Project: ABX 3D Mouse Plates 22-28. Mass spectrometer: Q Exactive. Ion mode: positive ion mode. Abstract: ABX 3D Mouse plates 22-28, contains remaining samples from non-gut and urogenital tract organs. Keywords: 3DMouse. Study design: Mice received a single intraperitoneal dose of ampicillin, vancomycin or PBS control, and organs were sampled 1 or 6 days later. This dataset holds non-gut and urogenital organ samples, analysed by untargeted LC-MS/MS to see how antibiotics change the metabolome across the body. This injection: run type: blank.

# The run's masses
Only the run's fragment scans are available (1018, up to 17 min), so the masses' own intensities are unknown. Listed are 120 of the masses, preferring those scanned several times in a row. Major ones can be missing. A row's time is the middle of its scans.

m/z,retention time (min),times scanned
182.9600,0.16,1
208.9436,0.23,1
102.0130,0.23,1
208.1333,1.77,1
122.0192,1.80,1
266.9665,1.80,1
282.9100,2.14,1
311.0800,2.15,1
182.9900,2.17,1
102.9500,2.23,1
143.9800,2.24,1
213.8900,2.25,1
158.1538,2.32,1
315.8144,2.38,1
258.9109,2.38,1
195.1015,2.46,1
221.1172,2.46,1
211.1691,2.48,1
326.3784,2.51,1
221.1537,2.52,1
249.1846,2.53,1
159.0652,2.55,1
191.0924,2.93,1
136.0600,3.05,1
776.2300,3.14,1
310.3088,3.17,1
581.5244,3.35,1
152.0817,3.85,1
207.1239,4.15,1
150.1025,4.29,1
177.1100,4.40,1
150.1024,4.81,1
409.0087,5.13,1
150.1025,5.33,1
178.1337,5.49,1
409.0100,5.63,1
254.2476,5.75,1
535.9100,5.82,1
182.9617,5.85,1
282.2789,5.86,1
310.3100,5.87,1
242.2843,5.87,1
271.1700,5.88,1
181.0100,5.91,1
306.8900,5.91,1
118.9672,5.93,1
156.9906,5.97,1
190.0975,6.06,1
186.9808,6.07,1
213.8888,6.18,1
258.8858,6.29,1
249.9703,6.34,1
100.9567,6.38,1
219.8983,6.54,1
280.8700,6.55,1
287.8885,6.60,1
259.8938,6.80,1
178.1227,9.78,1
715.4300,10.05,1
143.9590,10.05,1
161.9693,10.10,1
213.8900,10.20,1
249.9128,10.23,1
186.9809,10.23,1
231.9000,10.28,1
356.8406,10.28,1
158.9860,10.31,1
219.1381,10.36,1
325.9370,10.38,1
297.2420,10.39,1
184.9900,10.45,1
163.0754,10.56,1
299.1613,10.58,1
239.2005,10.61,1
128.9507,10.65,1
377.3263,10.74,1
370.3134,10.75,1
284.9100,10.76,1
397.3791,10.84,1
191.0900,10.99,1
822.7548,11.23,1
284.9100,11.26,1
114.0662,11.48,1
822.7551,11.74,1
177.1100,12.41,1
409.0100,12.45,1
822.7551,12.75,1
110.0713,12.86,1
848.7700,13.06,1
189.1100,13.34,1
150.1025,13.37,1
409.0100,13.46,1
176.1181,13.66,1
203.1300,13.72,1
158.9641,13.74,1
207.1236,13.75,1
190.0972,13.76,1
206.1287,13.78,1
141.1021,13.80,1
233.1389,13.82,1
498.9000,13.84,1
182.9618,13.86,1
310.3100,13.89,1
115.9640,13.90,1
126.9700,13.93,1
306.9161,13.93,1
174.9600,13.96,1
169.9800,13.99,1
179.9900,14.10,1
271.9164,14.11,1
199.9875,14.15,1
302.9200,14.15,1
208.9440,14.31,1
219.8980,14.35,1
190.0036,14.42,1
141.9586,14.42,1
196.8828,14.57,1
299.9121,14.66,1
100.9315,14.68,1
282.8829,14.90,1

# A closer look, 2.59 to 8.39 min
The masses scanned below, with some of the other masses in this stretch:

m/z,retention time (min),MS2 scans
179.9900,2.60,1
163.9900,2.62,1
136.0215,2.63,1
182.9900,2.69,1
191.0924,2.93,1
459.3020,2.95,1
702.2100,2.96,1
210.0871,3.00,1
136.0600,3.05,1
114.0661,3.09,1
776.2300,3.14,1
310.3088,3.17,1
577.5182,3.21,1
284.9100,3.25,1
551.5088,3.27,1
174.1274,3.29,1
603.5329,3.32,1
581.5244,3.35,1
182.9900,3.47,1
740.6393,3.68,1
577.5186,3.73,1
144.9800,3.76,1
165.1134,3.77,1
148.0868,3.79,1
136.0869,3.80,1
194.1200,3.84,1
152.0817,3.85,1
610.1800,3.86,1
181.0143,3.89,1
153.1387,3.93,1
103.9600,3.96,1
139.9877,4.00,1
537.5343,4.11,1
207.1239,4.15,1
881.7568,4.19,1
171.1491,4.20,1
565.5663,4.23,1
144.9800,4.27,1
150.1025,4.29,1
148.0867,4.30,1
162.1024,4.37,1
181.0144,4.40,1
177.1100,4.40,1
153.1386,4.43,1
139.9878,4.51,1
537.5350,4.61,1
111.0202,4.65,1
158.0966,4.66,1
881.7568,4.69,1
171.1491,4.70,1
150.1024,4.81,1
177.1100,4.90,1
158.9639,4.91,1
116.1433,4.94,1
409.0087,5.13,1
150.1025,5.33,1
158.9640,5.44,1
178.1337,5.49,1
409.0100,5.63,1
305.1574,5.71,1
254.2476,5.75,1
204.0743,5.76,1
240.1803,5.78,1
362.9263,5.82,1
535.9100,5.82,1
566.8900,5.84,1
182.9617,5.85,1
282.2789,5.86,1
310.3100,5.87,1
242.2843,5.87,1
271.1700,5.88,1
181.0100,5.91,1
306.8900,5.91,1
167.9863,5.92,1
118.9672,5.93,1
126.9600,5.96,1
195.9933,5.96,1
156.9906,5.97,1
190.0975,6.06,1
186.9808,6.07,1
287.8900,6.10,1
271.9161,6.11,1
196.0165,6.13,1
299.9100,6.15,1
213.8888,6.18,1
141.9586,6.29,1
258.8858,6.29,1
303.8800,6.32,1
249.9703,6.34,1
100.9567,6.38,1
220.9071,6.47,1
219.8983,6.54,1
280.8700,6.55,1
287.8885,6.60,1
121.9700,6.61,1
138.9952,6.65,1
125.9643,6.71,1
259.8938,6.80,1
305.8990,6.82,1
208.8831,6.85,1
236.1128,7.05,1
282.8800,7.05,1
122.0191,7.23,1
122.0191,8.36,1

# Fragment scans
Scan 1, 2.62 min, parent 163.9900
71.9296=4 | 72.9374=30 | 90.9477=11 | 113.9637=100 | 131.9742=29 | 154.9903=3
Likely inorganic or metal-containing ion.

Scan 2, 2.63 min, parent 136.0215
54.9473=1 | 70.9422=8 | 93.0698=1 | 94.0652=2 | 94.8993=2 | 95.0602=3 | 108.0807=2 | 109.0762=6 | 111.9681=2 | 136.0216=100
Best ion formula, uncertain: C7H6NS+. This spectrum alone may not be enough to confirm it.

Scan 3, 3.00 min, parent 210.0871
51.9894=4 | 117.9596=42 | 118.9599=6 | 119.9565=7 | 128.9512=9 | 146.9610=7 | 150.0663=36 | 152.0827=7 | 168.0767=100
C9H12N3O3+; most likely C9H11N3O3 as [M+H]+. No structure assigned.
Assigned peaks:
- 150.0663 C7H8N3O+ loss of C2H4O2
- 152.0827 C7H10N3O+ loss of C2H2O2
- 168.0767 C7H10N3O2+ loss of C2H2O

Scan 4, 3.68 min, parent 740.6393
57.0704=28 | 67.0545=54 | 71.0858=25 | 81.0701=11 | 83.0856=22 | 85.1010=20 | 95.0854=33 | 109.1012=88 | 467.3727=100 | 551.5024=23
Best ion formula, uncertain: C44H86NO7+.
Assigned peaks:
- 57.0704 C4H9+
- 67.0545 C5H7+
- 71.0858 C5H11+
- 81.0701 C6H9+
- 83.0856 C6H11+
- 85.1010 C6H13+
- 95.0854 C7H11+
- 109.1012 C8H13+
- 467.3727 C28H51O5+
- 551.5024 C35H67O4+

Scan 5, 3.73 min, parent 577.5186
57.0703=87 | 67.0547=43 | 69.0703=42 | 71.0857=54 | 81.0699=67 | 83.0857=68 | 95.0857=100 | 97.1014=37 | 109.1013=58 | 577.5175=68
Best ion formula, uncertain: C37H69O4+.
Assigned peaks:
- 57.0703 C4H9+
- 67.0547 C5H7+
- 69.0703 C5H9+
- 71.0857 C5H11+
- 81.0699 C6H9+
- 83.0857 C6H11+
- 95.0857 C7H11+
- 97.1014 C7H13+
- 109.1013 C8H13+
- 577.5175 precursor

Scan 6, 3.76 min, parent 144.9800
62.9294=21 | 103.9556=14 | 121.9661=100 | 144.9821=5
Likely inorganic or metal-containing ion. A better scan would help confirm this.

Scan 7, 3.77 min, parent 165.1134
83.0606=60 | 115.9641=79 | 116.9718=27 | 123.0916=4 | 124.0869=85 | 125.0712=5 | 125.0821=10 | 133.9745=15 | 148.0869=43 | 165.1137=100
Best ion formula, uncertain: C8H13N4+.
Assigned peaks:
- 83.0606 C4H7N2+ loss of C4H6N2
- 123.0916 C7H11N2+ loss of CH2N2
- 124.0869 C6H10N3+ loss of C2H3N
- 125.0821 C5H9N4+ loss of C3H4
- 148.0869 C8H10N3+ loss of NH3
- 165.1137 precursor

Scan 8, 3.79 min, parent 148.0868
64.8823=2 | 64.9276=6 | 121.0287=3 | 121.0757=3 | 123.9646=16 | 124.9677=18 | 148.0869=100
Best ion formula, uncertain: C8H10N3+. A better scan would help confirm this.

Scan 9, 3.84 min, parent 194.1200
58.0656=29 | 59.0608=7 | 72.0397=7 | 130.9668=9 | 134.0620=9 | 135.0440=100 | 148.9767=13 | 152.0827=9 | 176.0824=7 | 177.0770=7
By mass alone: 58.0656 C3H8N+.

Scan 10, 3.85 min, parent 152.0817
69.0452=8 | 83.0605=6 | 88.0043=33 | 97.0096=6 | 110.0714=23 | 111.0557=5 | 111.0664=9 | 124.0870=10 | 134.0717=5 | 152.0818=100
Composition C7H10N3O+; not identified further.
Assigned peaks:
- 69.0452 C3H5N2+ loss of C4H5NO
- 83.0605 C4H7N2+ loss of C3H3NO
- 110.0714 C5H8N3+ loss of C2H2O
- 111.0557 C5H7N2O+ loss of C2H3N
- 124.0870 C6H10N3+ loss of CO
- 134.0717 C7H8N3+ loss of H2O
- 152.0818 precursor

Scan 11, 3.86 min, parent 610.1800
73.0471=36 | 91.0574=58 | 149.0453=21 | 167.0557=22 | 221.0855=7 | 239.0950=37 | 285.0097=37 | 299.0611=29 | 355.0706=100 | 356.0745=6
Likely siloxane background ion.

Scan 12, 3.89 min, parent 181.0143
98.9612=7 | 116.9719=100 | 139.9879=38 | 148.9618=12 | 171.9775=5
Likely inorganic or metal-containing ion.

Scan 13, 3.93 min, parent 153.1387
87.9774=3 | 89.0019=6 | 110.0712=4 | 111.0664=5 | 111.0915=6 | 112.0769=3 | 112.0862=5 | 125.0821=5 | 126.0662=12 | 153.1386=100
Best ion formula, uncertain: C9H17N2+. This ion alone may not settle the call.

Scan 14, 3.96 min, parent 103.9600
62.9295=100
Likely inorganic or metal-containing ion. A better scan would help confirm this.

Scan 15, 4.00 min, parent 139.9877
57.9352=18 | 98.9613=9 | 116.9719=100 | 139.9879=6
Likely inorganic or metal-containing ion. A better scan would help confirm this.

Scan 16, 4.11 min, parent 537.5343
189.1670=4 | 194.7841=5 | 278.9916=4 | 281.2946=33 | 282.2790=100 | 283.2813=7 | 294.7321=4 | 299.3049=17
Tentatively N-[2-(hexadecanoylamino)ethyl]hexadecanamide, CCCCCCCCCCCCCCCC(=O)NCCNC(=O)CCCCCCCCCCCCCCC or a related isomer (C34H68N2O2, [M+H]+).
Assigned peaks:
- 281.2946 C18H37N2+
- 282.2790 C18H36NO+
- 299.3049 C18H39N2O+
Ranked candidates for C34H68N2O2 [M+H]+:
- N-[2-(hexadecanoylamino)ethyl]hexadecanamide, CCCCCCCCCCCCCCCC(=O)NCCNC(=O)CCCCCCCCCCCCCCC (39%)
- something else (61%)

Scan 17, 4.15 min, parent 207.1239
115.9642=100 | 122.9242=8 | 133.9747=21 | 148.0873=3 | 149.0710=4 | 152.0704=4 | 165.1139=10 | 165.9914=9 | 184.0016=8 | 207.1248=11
Composition C10H15N4O+; not identified further. This ion alone may not settle the call. Some main peaks are unassigned, so the spectrum may be mixed.

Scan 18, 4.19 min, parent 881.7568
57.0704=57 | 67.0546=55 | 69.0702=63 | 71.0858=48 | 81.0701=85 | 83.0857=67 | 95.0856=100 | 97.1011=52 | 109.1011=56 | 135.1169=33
C55H102NaO6+; most likely C55H102O6 as [M+Na]+. No structure assigned.
Assigned peaks:
- 57.0704 C4H9+
- 67.0546 C5H7+
- 69.0702 C5H9+
- 71.0858 C5H11+
- 81.0701 C6H9+
- 83.0857 C6H11+
- 95.0856 C7H11+
- 97.1011 C7H13+
- 109.1011 C8H13+
- 135.1169 C10H15+

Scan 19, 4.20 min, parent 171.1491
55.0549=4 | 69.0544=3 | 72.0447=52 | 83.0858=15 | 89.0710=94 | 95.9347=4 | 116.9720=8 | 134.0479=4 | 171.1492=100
C9H19N2O+; most likely C9H18N2O as [M+H]+. No structure assigned.
Assigned peaks:
- 55.0549 C4H7+
- 72.0447 C3H6NO+ loss of C6H13N
- 83.0858 C6H11+ loss of C3H8N2O
- 89.0710 C3H9N2O+ loss of C6H10
- 171.1492 precursor
Ranked candidates for C9H18N2O [M+H]+:
- 3-Cyclohexyl-1,1-dimethylurea, CN(C)C(=O)NC1CCCCC1 (14%)
- something else (86%)

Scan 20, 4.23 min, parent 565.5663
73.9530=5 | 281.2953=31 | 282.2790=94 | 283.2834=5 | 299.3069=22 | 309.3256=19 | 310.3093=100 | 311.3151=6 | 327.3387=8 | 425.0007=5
Tentatively N-[2-(hexadecanoylamino)ethyl]octadecanamide, CCCCCCCCCCCCCCCCCC(=O)NCCNC(=O)CCCCCCCCCCCCCCC or a related isomer (C36H72N2O2, [M+H]+).
Assigned peaks:
- 281.2953 C18H37N2+
- 282.2790 C18H36NO+
- 299.3069 C18H39N2O+
- 309.3256 C20H41N2+
- 310.3093 C20H40NO+
- 327.3387 C20H43N2O+
Ranked candidates for C36H72N2O2 [M+H]+:
- N-[2-(hexadecanoylamino)ethyl]octadecanamide, CCCCCCCCCCCCCCCCCC(=O)NCCNC(=O)CCCCCCCCCCCCCCC (43%)
- something else (57%)

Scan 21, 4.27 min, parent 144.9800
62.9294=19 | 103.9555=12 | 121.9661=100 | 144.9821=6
Likely inorganic or metal-containing ion. A better scan would help confirm this.

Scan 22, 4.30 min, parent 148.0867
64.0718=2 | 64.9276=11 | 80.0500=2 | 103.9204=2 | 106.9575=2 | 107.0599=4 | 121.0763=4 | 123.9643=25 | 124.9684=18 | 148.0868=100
Best ion formula, uncertain: C8H10N3+.

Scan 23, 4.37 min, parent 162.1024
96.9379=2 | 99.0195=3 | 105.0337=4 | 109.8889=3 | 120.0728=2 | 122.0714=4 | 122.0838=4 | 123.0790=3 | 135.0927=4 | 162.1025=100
Composition C9H12N3+; not identified further. A better scan would help confirm this.

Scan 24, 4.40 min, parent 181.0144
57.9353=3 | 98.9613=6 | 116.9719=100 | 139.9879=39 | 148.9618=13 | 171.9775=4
Likely inorganic or metal-containing ion.

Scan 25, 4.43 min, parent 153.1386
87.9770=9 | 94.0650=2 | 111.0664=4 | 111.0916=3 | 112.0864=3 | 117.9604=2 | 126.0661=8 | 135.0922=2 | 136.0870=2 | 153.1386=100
Best ion formula, uncertain: C9H17N2+. A better scan would help confirm this.

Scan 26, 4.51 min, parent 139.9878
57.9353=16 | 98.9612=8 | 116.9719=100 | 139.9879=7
Likely nickel adduct ion: NiC4H6N2+.

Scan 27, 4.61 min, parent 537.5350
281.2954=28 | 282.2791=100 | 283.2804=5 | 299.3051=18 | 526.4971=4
Tentatively N-[2-(hexadecanoylamino)ethyl]hexadecanamide, CCCCCCCCCCCCCCCC(=O)NCCNC(=O)CCCCCCCCCCCCCCC or a related isomer (C34H68N2O2, [M+H]+).
Assigned peaks:
- 281.2954 C18H37N2+
- 282.2791 C18H36NO+
- 299.3051 C18H39N2O+
Ranked candidates for C34H68N2O2 [M+H]+:
- N-[2-(hexadecanoylamino)ethyl]hexadecanamide, CCCCCCCCCCCCCCCC(=O)NCCNC(=O)CCCCCCCCCCCCCCC (40%)
- something else (60%)

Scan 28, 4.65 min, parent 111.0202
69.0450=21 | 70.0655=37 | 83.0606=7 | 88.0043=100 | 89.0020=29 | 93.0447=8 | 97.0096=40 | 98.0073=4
No annotation.

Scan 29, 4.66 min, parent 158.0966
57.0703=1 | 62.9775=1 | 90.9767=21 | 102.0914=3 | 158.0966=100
Likely inorganic or metal-containing ion. A better scan would help confirm this.

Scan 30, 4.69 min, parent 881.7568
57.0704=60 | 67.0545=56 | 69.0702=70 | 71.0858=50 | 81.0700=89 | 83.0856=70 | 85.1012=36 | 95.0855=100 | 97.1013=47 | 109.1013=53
C55H102NaO6+; most likely C55H102O6 as [M+Na]+. No structure assigned. Class: Glycerolipids.
Assigned peaks:
- 57.0704 C4H9+
- 67.0545 C5H7+
- 69.0702 C5H9+
- 71.0858 C5H11+
- 81.0700 C6H9+
- 83.0856 C6H11+
- 85.1012 C6H13+
- 95.0855 C7H11+
- 97.1013 C7H13+
- 109.1013 C8H13+

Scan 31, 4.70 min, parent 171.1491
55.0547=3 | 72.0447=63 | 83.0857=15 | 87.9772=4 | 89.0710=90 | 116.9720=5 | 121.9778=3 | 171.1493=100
C9H19N2O+; most likely C9H18N2O as [M+H]+. No structure assigned.
Assigned peaks:
- 72.0447 C3H6NO+ loss of C6H13N
- 83.0857 C6H11+ loss of C3H8N2O
- 89.0710 C3H9N2O+ loss of C6H10
- 171.1493 precursor
Ranked candidates for C9H18N2O [M+H]+:
- 3-Cyclohexyl-1,1-dimethylurea, CN(C)C(=O)NC1CCCCC1 (14%)
- something else (86%)

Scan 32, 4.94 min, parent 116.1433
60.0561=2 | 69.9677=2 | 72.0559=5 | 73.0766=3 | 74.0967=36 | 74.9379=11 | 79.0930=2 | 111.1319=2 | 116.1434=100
C7H18N+; most likely C7H17N as [M+H]+. No structure assigned. Class: Organonitrogen compounds.
Assigned peaks:
- 74.0967 C4H12N+ loss of C3H6
- 116.1434 precursor
Ranked candidates for C7H17N [M+H]+:
- Heptylamine, CCCCCCCN (8%)
- methanidyl(dipropyl)azanium, [CH2-][NH+](CCC)CCC (4%)
- N-methyl-N-propan-2-ylpropan-2-amine, CC(C)N(C)C(C)C (3%)
- something else (85%)

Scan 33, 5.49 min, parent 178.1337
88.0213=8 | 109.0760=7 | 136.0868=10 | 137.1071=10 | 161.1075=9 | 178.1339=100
Best ion formula, uncertain: C10H16N3+.
Assigned peaks:
- 109.0760 C6H9N2+ loss of C4H7N
- 136.0868 C7H10N3+ loss of C3H6
- 137.1071 C8H13N2+ loss of C2H3N
- 161.1075 C10H13N2+ loss of NH3
- 178.1339 precursor

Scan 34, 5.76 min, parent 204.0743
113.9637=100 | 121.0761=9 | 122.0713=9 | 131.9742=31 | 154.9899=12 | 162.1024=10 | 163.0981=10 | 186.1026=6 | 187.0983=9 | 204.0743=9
By mass alone: 121.0761 C7H9N2+.

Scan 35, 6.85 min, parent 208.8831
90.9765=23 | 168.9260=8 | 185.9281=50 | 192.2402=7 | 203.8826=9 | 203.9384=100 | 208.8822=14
Likely inorganic or metal-containing ion.

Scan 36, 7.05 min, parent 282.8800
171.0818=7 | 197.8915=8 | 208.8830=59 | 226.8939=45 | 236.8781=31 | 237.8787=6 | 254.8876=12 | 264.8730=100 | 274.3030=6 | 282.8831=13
Likely inorganic or metal-containing ion.

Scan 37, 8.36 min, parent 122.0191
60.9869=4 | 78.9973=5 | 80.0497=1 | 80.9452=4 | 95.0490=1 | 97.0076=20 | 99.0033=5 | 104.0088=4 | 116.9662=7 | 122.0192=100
Precursor loses H2O to 104.0088.

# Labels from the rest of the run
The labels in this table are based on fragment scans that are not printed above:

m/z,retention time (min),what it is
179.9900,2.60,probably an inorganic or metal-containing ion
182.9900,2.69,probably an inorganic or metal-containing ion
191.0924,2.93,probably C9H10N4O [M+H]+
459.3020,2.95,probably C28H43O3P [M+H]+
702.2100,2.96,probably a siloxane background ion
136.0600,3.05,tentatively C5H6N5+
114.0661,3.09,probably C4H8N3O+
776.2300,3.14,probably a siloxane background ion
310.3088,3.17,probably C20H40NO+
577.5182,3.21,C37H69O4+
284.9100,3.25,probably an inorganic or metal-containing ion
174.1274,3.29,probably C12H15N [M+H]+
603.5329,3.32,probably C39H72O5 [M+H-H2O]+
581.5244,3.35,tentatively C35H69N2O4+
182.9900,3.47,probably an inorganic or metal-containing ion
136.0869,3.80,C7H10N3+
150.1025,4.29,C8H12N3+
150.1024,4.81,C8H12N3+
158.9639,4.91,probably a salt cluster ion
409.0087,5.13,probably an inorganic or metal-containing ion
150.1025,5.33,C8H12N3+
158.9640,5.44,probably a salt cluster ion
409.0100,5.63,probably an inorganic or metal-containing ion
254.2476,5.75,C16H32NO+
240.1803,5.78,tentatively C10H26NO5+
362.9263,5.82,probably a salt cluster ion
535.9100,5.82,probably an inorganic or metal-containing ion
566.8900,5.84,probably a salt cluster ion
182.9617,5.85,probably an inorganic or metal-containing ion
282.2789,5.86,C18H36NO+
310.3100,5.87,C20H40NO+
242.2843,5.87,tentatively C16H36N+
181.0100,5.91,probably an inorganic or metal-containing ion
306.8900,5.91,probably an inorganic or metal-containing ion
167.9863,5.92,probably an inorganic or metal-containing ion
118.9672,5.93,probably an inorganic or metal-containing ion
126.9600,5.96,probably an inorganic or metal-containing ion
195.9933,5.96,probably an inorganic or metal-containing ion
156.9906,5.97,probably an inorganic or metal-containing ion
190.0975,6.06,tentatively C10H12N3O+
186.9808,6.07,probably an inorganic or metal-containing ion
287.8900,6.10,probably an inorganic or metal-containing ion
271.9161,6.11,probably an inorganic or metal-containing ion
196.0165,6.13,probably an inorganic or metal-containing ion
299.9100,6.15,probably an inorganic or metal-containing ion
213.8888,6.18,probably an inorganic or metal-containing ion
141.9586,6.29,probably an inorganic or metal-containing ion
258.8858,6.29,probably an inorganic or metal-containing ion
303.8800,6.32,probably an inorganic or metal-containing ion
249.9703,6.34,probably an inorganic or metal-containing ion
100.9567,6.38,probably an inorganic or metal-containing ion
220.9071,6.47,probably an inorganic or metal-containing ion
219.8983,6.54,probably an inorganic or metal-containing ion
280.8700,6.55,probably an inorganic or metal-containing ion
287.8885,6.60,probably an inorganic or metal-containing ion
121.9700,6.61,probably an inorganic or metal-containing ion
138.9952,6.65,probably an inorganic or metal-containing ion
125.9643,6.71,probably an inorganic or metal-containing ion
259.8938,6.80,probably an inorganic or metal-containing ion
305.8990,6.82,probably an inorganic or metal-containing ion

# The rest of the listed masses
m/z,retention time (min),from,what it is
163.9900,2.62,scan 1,probably an inorganic or metal-containing ion
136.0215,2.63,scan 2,tentatively C7H6NS+
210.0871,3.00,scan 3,probably C9H11N3O3 [M+H]+
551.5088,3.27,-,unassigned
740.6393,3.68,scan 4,tentatively C44H86NO7+
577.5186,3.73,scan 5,tentatively C37H69O4+
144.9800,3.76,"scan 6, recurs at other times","probably an inorganic or metal-containing ion (perhaps background, or a peak's tail)"
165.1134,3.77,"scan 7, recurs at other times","tentatively C8H13N4+ (perhaps background, or a peak's tail)"
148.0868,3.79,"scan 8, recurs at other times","tentatively C8H10N3+ (perhaps background, or a peak's tail)"
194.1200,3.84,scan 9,unassigned
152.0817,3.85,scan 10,C7H10N3O+
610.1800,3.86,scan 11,probably a siloxane background ion
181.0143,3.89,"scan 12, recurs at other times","probably an inorganic or metal-containing ion (perhaps background, or a peak's tail)"
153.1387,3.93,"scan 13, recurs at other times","tentatively C9H17N2+ (perhaps background, or a peak's tail)"
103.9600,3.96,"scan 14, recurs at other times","probably an inorganic or metal-containing ion (perhaps background, or a peak's tail)"
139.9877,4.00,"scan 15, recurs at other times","probably an inorganic or metal-containing ion (perhaps background, or a peak's tail)"
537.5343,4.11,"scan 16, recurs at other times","tentatively N-[2-(hexadecanoylamino)ethyl]hexadecanamide or an isomer, C34H68N2O2 [M+H]+, usually a lab contaminant (perhaps background, or a peak's tail)"
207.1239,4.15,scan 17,probably C10H15N4O+ (the spectrum may be mixed)
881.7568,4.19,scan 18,probably C55H102O6 [M+Na]+
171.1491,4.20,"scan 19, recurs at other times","probably C9H18N2O [M+H]+ (perhaps background, or a peak's tail)"
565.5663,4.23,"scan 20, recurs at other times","tentatively N-[2-(hexadecanoylamino)ethyl]octadecanamide or an isomer, C36H72N2O2 [M+H]+, usually a lab contaminant (perhaps background, or a peak's tail)"
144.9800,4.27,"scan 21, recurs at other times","probably an inorganic or metal-containing ion (perhaps background, or a peak's tail)"
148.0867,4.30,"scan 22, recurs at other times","tentatively C8H10N3+ (perhaps background, or a peak's tail)"
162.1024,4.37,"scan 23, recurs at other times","probably C9H12N3+ (perhaps background, or a peak's tail)"
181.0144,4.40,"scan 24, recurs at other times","probably an inorganic or metal-containing ion (perhaps background, or a peak's tail)"
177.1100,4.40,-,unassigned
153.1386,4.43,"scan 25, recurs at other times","tentatively C9H17N2+ (perhaps background, or a peak's tail)"
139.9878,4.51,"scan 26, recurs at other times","probably a nickel adduct ion (perhaps background, or a peak's tail)"
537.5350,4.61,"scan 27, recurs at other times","tentatively N-[2-(hexadecanoylamino)ethyl]hexadecanamide or an isomer, C34H68N2O2 [M+H]+, usually a lab contaminant (perhaps background, or a peak's tail)"
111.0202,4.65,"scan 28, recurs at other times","unassigned (perhaps background, or a peak's tail)"
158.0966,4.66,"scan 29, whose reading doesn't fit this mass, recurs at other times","unassigned (perhaps background, or a peak's tail)"
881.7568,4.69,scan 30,probably C55H102O6 [M+Na]+
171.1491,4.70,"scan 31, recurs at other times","probably C9H18N2O [M+H]+ (perhaps background, or a peak's tail)"
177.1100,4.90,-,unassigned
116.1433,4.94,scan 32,probably C7H17N [M+H]+
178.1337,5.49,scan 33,tentatively C10H16N3+
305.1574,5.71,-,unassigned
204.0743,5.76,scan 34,unassigned
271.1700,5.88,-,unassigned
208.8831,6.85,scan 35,probably an inorganic or metal-containing ion
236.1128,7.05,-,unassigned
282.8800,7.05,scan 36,probably an inorganic or metal-containing ion
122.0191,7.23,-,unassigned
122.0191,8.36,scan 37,unassigned